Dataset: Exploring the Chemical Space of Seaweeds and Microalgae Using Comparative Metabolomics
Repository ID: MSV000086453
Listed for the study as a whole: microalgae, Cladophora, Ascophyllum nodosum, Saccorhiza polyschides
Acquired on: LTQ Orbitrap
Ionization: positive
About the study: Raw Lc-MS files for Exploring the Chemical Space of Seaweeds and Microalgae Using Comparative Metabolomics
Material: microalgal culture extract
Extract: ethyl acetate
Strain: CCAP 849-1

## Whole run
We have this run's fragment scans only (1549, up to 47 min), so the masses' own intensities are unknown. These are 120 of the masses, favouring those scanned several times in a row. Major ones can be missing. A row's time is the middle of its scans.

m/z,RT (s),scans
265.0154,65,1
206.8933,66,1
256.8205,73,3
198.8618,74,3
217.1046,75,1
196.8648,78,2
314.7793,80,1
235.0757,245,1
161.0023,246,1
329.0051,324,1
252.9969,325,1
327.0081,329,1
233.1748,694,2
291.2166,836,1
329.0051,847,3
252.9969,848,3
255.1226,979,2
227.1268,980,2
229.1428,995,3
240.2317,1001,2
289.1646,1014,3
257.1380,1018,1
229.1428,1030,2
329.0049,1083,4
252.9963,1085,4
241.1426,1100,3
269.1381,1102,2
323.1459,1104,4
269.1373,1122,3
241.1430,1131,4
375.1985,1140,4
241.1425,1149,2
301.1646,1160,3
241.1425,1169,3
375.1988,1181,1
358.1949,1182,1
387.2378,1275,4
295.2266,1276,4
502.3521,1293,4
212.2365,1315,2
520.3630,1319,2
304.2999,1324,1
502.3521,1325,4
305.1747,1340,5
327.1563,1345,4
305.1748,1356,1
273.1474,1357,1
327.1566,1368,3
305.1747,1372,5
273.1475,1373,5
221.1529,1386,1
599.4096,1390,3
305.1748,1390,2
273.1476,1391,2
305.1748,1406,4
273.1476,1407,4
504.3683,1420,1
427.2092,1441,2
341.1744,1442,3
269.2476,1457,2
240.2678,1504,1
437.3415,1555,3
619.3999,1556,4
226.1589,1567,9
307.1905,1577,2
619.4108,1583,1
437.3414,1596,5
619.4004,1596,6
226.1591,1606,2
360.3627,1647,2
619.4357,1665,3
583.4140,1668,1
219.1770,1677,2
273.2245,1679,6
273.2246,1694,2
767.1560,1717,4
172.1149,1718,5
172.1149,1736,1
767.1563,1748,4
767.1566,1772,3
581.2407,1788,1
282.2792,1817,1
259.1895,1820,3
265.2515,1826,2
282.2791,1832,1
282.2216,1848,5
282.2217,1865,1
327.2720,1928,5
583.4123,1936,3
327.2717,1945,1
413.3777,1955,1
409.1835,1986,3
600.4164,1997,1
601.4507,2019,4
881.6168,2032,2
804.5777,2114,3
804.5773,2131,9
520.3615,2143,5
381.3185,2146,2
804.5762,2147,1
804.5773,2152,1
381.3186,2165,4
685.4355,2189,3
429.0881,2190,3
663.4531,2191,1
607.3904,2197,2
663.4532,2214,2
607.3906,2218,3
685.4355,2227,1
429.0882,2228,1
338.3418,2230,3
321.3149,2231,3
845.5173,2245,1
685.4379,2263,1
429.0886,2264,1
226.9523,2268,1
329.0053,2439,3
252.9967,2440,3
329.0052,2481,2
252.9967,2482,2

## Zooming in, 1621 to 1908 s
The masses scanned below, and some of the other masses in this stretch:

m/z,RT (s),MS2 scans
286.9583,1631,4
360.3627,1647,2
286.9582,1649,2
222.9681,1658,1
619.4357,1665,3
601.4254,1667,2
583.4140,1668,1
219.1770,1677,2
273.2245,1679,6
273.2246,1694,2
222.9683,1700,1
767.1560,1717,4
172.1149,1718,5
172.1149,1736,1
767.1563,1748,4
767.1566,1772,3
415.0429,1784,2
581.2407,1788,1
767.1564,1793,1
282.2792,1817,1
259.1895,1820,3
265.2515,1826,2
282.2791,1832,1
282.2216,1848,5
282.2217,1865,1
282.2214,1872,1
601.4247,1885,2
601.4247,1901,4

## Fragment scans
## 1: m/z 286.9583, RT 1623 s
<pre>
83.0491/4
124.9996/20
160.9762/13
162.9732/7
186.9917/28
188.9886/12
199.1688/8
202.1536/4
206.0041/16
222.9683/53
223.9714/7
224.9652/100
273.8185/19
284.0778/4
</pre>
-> Likely inorganic or metal-containing ion.

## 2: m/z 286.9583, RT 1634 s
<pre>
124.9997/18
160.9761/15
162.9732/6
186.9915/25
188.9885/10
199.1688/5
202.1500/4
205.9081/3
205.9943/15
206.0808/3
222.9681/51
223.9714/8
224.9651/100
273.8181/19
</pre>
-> Likely inorganic or metal-containing ion.

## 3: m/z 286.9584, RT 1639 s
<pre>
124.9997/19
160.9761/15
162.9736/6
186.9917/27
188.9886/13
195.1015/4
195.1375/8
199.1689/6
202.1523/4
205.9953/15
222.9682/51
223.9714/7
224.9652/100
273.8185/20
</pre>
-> Likely inorganic or metal-containing ion.

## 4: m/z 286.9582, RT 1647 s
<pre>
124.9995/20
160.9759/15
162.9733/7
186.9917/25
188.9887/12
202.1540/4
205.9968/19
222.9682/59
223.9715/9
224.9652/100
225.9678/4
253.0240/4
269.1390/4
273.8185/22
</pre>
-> Likely inorganic or metal-containing ion.

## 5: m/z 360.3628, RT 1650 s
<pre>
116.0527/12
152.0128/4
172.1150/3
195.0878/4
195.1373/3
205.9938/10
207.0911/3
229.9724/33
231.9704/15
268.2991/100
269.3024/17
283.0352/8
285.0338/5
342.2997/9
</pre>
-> Likely Cetalkonium, CCCCCCCCCCCCCCCC[N+](C)(C)Cc1ccccc1 or a close isomer (C25H46N, [M]+). Likely class: Benzene and substituted derivatives.
Fragment ions:
268.2991 C18H38N+ loss of C7H8

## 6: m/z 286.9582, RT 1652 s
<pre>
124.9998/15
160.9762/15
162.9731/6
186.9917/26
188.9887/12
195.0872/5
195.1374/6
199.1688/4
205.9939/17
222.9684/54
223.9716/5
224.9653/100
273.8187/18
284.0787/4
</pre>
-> Likely inorganic or metal-containing ion.

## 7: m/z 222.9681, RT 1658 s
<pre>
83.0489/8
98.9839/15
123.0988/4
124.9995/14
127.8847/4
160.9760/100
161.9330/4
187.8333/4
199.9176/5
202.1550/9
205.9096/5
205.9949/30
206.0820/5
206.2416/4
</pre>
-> Ion formula C4H10Cl2O4P+; adduct and structure open. Possibly formed in the source.

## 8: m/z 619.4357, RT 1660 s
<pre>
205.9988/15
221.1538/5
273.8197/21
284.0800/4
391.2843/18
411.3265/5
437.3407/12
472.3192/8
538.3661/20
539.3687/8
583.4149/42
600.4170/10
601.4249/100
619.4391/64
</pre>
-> Ion C40H59O5+, likely [M+H]+ of C40H58O5; structure open.
Fragment ions:
619.4391 C40H59O5+ (precursor)
601.4249 C40H57O4+ loss of H2O
583.4149 C40H55O3+ loss of 2 H2O
538.3661 C34H50O5+•
437.3407 C30H45O2+ loss of C10H14O3
411.3265 C28H43O2+
391.2843 C24H39O4+
221.1538 C14H21O2+

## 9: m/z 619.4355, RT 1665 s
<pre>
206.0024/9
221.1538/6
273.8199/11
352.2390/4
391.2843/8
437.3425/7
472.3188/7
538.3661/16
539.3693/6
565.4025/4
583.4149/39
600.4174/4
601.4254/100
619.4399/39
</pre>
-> Ion C40H59O5+, likely [M+H]+ of C40H58O5; structure open.
Fragment ions:
619.4399 C40H59O5+ (precursor)
601.4254 C40H57O4+ loss of H2O
583.4149 C40H55O3+ loss of 2 H2O
538.3661 C34H50O5+•
437.3425 C30H45O2+ loss of C10H14O3
391.2843 C24H39O4+
221.1538 C14H21O2+

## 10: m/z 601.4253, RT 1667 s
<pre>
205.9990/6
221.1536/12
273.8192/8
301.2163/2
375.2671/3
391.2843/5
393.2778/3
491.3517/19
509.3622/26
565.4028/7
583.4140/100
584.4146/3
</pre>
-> Best ion formula, uncertain: C40H57O4+.
Fragment ions:
583.4140 C40H55O3+ loss of H2O
565.4028 C40H53O2+ loss of 2 H2O
509.3622 C33H49O4+ loss of C7H8
491.3517 C33H47O3+ loss of C7H10O
391.2843 C24H39O4+
221.1536 C14H21O2+

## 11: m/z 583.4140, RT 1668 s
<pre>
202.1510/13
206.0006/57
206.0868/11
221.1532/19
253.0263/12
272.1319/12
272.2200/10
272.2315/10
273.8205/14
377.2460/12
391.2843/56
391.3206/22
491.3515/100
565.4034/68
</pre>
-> Appears at about the same time as scan 8, and together they fit one molecule, C40H58O5, as [M+H]+ there and [M+H-2H2O]+ here. The ion is then C40H55O3+.
Fragment ions:
565.4034 C40H53O2+ loss of H2O
491.3515 C33H47O3+ loss of C7H8
391.3206 C25H43O3+ loss of C15H12
221.1532 C14H21O2+

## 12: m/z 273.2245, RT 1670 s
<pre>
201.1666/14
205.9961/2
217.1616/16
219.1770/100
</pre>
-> Mass differences fit C4H8 to 217.1616. Candidate ion formulas, none certain: C16H33OS+ 0.09.

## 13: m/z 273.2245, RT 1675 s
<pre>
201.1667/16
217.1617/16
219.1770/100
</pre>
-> Mass differences fit C4H8 to 217.1617. Candidate ion formulas, none certain: C16H33OS+ 0.47.

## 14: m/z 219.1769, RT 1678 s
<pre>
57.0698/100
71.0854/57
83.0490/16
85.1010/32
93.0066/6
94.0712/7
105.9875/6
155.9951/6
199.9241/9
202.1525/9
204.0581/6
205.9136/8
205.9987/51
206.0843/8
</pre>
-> Fragments with one fitting formula: 85.1010 C6H13+, 71.0854 C5H11+, 57.0698 C4H9+.

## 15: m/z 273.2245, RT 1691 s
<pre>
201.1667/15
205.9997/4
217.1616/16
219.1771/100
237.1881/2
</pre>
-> Mass differences fit C4H8 to 217.1616. Candidate ion formulas, none certain: C16H33OS+ 0.64. If right, neutral C16H32OS, [M+H]+. If C16H33OS+: peaks explained: 219.1771 C12H27OS+, 217.1616 C12H25OS+, 201.1667 C12H25S+.

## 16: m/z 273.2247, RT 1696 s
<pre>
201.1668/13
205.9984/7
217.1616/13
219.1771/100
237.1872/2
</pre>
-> Mass differences fit C4H8 to 217.1616. Candidate ion formulas, none certain: C16H33OS+ 0.53. If right, neutral C16H32OS, [M+H]+. If C16H33OS+: fragments: 219.1771 C12H27OS+, 217.1616 C12H25OS+, 201.1668 C12H25S+.

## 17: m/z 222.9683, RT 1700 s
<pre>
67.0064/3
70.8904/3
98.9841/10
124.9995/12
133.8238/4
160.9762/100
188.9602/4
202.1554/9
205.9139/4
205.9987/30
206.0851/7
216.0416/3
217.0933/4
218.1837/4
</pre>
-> Ion formula C4H10Cl2O4P+; adduct and structure open. Possibly formed in the source.

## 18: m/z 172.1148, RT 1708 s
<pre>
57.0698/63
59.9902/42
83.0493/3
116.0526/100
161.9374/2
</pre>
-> Ion C9H18NS+, likely [M+H]+ of C9H17NS; structure open.
Fragment ions:
116.0526 C5H10NS+ loss of C4H8
59.9902 CH2NS+ loss of C8H16
57.0698 C4H9+ loss of C5H9NS
Structure candidates for C9H17NS [M+H]+, most likely first:
CC1=NC(CC(C)C)SC1C (13%)
other (87%)

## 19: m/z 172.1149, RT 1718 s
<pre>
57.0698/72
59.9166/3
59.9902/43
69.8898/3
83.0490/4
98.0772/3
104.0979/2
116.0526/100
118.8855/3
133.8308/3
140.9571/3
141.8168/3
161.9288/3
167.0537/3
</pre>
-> Ion C9H18NS+, likely [M+H]+ of C9H17NS; structure open.
Fragment ions:
116.0526 C5H10NS+ loss of C4H8
59.9902 CH2NS+ loss of C8H16
57.0698 C4H9+ loss of C5H9NS
Structure candidates for C9H17NS [M+H]+, most likely first:
CC1=NC(CC(C)C)SC1C (13%)
other (87%)

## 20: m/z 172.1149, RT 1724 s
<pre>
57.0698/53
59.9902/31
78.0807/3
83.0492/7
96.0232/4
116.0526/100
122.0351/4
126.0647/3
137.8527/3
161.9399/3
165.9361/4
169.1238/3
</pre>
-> Ion C9H18NS+, likely [M+H]+ of C9H17NS; structure open.
Fragment ions:
116.0526 C5H10NS+ loss of C4H8
59.9902 CH2NS+ loss of C8H16
57.0698 C4H9+ loss of C5H9NS
Structure candidates for C9H17NS [M+H]+, most likely first:
CC1=NC(CC(C)C)SC1C (13%)
other (87%)

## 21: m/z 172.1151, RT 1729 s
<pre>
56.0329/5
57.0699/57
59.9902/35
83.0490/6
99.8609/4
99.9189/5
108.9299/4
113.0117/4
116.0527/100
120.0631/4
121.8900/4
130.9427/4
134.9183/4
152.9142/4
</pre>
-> Mass differences fit C4H8 to 116.0527. Fragments with one fitting formula: 57.0699 C4H9+. Candidate ion formulas, none certain: C9H18NS+ 0.21.

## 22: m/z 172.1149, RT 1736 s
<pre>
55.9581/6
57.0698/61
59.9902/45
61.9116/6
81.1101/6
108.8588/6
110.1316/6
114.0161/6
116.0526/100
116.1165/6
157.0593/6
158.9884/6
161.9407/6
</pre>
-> Ion C9H18NS+, likely [M+H]+ of C9H17NS; structure open.
Fragment ions:
116.0526 C5H10NS+ loss of C4H8
59.9902 CH2NS+ loss of C8H16
57.0698 C4H9+ loss of C5H9NS
Structure candidates for C9H17NS [M+H]+, most likely first:
CC1=NC(CC(C)C)SC1C (13%)
other (87%)

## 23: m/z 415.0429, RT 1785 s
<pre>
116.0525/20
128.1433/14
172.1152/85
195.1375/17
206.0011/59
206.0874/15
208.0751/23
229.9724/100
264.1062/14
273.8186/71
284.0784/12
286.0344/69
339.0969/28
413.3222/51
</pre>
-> Fragments with one fitting formula: 128.1433 C8H18N+.

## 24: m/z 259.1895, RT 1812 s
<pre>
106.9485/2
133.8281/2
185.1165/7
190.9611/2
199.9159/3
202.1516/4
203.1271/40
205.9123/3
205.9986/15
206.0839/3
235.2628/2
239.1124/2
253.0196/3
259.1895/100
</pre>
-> Ion C14H27O4+, likely [M+H]+ of C14H26O4; structure open. A better scan would help confirm this.
Fragment ions:
259.1895 C14H27O4+ (precursor)
203.1271 C10H19O4+ loss of C4H8
185.1165 C10H17O3+ loss of C4H10O
Structure candidates for C14H26O4 [M+H]+, most likely first:
dibutyladipate, CCCCOC(=O)CCCCC(=O)OCCCC (7%)
Diisobutyl adipate, CC(C)COC(=O)CCCCC(=O)OCC(C)C (3%)
10-butoxy-10-oxodecanoic acid, CCCCOC(=O)CCCCCCCCC(=O)O (in silico) (3%)
other (87%)

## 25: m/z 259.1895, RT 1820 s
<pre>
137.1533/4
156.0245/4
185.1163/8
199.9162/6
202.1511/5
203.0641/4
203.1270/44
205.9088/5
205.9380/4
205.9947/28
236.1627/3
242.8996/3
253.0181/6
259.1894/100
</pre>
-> Ion C14H27O4+, likely [M+H]+ of C14H26O4; structure open. A better scan would help confirm this.
Fragment ions:
259.1894 C14H27O4+ (precursor)
203.1270 C10H19O4+ loss of C4H8
185.1163 C10H17O3+ loss of C4H10O
Structure candidates for C14H26O4 [M+H]+, most likely first:
dibutyladipate, CCCCOC(=O)CCCCC(=O)OCCCC (7%)
Diisobutyl adipate, CC(C)COC(=O)CCCCC(=O)OCC(C)C (3%)
10-butoxy-10-oxodecanoic acid, CCCCOC(=O)CCCCCCCCC(=O)O (in silico) (3%)
other (87%)

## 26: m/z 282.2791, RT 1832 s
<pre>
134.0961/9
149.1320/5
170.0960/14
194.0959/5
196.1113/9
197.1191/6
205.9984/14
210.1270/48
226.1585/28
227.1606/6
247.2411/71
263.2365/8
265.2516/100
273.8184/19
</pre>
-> Ion formula C18H36NO+; adduct and structure open.
Fragment ions:
265.2516 C18H33O+ loss of NH3
247.2411 C18H31+ loss of H2O + NH3
149.1320 C11H17+

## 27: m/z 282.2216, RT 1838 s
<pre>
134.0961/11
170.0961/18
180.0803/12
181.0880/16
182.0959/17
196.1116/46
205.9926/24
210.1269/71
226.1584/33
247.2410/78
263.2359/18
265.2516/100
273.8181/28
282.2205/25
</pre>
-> Ion C20H28N+, likely [M+H]+ of C20H27N; structure open. Some main peaks are unassigned, so the spectrum may be mixed.

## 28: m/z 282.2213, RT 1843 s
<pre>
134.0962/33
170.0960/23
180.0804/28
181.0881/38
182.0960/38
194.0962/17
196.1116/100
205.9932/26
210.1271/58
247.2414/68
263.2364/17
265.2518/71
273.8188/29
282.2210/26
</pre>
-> Ion C20H28N+, likely [M+H]+ of C20H27N; structure open.

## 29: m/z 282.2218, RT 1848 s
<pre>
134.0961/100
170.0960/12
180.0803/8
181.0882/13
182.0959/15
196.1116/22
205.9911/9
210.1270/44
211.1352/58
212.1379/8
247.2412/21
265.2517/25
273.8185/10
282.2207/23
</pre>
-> Ion C20H28N+, likely [M+H]+ of C20H27N; structure open. Likely class: Benzene and substituted derivatives.
Fragment ions:
282.2207 C20H28N+ (precursor)
211.1352 C15H17N+•
210.1270 C15H16N+ loss of C5H12
196.1116 C14H14N+ loss of C6H14
182.0959 C13H12N+ loss of C7H16
170.0960 C12H12N+ loss of C8H16
134.0961 C9H12N+ loss of C11H16
Structure candidates for C20H27N [M+H]+, most likely first:
N-phenyl-4-(2,4,4-trimethylpentan-2-yl)aniline, CC(C)(C)CC(C)(C)c1ccc(Nc2ccccc2)cc1 (32%)
DBDPA, CC(C)(C)c1ccc(Nc2ccc(C(C)(C)C)cc2)cc1 (4%)
other (64%)

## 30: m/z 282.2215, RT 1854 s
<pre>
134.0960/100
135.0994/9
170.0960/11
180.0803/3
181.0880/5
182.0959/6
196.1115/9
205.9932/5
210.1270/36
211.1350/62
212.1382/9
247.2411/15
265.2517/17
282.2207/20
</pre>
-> Ion C20H28N+, likely [M+H]+ of C20H27N; structure open. Likely class: Benzene and substituted derivatives.
Fragment ions:
282.2207 C20H28N+ (precursor)
211.1350 C15H17N+•
210.1270 C15H16N+ loss of C5H12
196.1115 C14H14N+ loss of C6H14
182.0959 C13H12N+ loss of C7H16
170.0960 C12H12N+ loss of C8H16
134.0960 C9H12N+ loss of C11H16
Structure candidates for C20H27N [M+H]+, most likely first:
N-phenyl-4-(2,4,4-trimethylpentan-2-yl)aniline, CC(C)(C)CC(C)(C)c1ccc(Nc2ccccc2)cc1 (32%)
DBDPA, CC(C)(C)c1ccc(Nc2ccc(C(C)(C)C)cc2)cc1 (4%)
other (64%)

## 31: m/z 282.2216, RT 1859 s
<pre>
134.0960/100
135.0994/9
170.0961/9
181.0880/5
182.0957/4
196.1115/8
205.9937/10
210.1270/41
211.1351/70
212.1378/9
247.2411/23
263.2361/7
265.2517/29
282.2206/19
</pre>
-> Ion C20H28N+, likely [M+H]+ of C20H27N; structure open. Likely class: Benzene and substituted derivatives.
Fragment ions:
282.2206 C20H28N+ (precursor)
211.1351 C15H17N+•
210.1270 C15H16N+ loss of C5H12
196.1115 C14H14N+ loss of C6H14
182.0957 C13H12N+ loss of C7H16
170.0961 C12H12N+ loss of C8H16
134.0960 C9H12N+ loss of C11H16
Structure candidates for C20H27N [M+H]+, most likely first:
N-phenyl-4-(2,4,4-trimethylpentan-2-yl)aniline, CC(C)(C)CC(C)(C)c1ccc(Nc2ccccc2)cc1 (32%)
DBDPA, CC(C)(C)c1ccc(Nc2ccc(C(C)(C)C)cc2)cc1 (4%)
other (64%)

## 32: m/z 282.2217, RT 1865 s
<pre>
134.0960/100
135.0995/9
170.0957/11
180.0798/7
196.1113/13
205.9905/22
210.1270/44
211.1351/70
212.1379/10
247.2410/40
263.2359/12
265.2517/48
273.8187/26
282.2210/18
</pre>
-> Ion C20H28N+, likely [M+H]+ of C20H27N; structure open. A better scan would help confirm this.
Fragment ions:
282.2210 C20H28N+ (precursor)
211.1351 C15H17N+•
210.1270 C15H16N+ loss of C5H12
196.1113 C14H14N+ loss of C6H14
170.0957 C12H12N+ loss of C8H16
134.0960 C9H12N+ loss of C11H16

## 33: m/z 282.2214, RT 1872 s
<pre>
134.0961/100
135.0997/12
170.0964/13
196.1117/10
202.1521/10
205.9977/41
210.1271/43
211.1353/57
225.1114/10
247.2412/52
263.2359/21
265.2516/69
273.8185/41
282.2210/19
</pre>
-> Ion formula C20H28N+; adduct and structure open. A better scan would help confirm this. Some main peaks are unassigned, so the spectrum may be mixed.

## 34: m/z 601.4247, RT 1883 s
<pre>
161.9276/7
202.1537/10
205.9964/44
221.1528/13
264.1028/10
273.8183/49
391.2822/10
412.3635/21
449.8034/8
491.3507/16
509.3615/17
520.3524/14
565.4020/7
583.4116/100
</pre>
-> Best ion formula, uncertain: C40H57O4+.

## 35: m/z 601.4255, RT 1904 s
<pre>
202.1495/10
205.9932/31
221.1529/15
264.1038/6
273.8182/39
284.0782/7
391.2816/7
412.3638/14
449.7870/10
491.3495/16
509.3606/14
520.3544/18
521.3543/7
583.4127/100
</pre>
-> Best ion formula, uncertain: C40H57O4+.

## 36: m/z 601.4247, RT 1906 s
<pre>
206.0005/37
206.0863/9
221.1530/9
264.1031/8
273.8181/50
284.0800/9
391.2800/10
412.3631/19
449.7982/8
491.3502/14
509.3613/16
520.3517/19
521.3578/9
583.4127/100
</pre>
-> Best ion formula, uncertain: C40H57O4+.

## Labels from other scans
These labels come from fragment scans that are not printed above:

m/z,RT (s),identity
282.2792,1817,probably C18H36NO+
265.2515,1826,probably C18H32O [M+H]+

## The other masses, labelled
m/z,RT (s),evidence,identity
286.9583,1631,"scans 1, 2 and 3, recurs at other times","probably an inorganic or metal-containing ion (perhaps background, or a peak's tail)"
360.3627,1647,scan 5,"likely Cetalkonium or an isomer, C25H46N [M]+, usually a lab contaminant"
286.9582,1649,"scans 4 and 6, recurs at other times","probably an inorganic or metal-containing ion (perhaps background, or a peak's tail)"
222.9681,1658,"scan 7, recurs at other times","probably C4H10Cl2O4P+ (perhaps background, or a peak's tail)"
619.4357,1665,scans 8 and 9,probably C40H58O5 [M+H]+
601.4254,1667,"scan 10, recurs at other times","tentatively C40H57O4+ (perhaps background, or a peak's tail)"
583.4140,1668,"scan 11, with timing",probably [M+H-2H2O]+ of the molecule that gives 619.4357 (C40H58O5)
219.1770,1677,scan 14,no label
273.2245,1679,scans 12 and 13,no label
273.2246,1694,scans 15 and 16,no label
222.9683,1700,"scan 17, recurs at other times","probably C4H10Cl2O4P+ (perhaps background, or a peak's tail)"
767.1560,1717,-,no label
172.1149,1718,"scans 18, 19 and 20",probably C9H17NS [M+H]+
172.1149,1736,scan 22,probably C9H17NS [M+H]+
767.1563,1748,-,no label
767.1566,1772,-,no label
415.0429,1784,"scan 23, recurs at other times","no label (perhaps background, or a peak's tail)"
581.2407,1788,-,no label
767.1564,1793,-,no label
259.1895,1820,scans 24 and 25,probably C14H26O4 [M+H]+
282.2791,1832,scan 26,C18H36NO+
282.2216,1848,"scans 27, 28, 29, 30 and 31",probably C20H27N [M+H]+ (the spectrum may be mixed)
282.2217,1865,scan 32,probably C20H27N [M+H]+
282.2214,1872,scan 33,probably C20H28N+ (the spectrum may be mixed)
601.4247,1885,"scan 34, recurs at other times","tentatively C40H57O4+ (perhaps background, or a peak's tail)"
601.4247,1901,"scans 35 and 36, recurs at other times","tentatively C40H57O4+ (perhaps background, or a peak's tail)"

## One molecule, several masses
- At 1665 s, 2 masses probably come from one molecule, C40H58O5: 619.4357 [M+H]+ and 583.4140 [M+H-2H2O]+.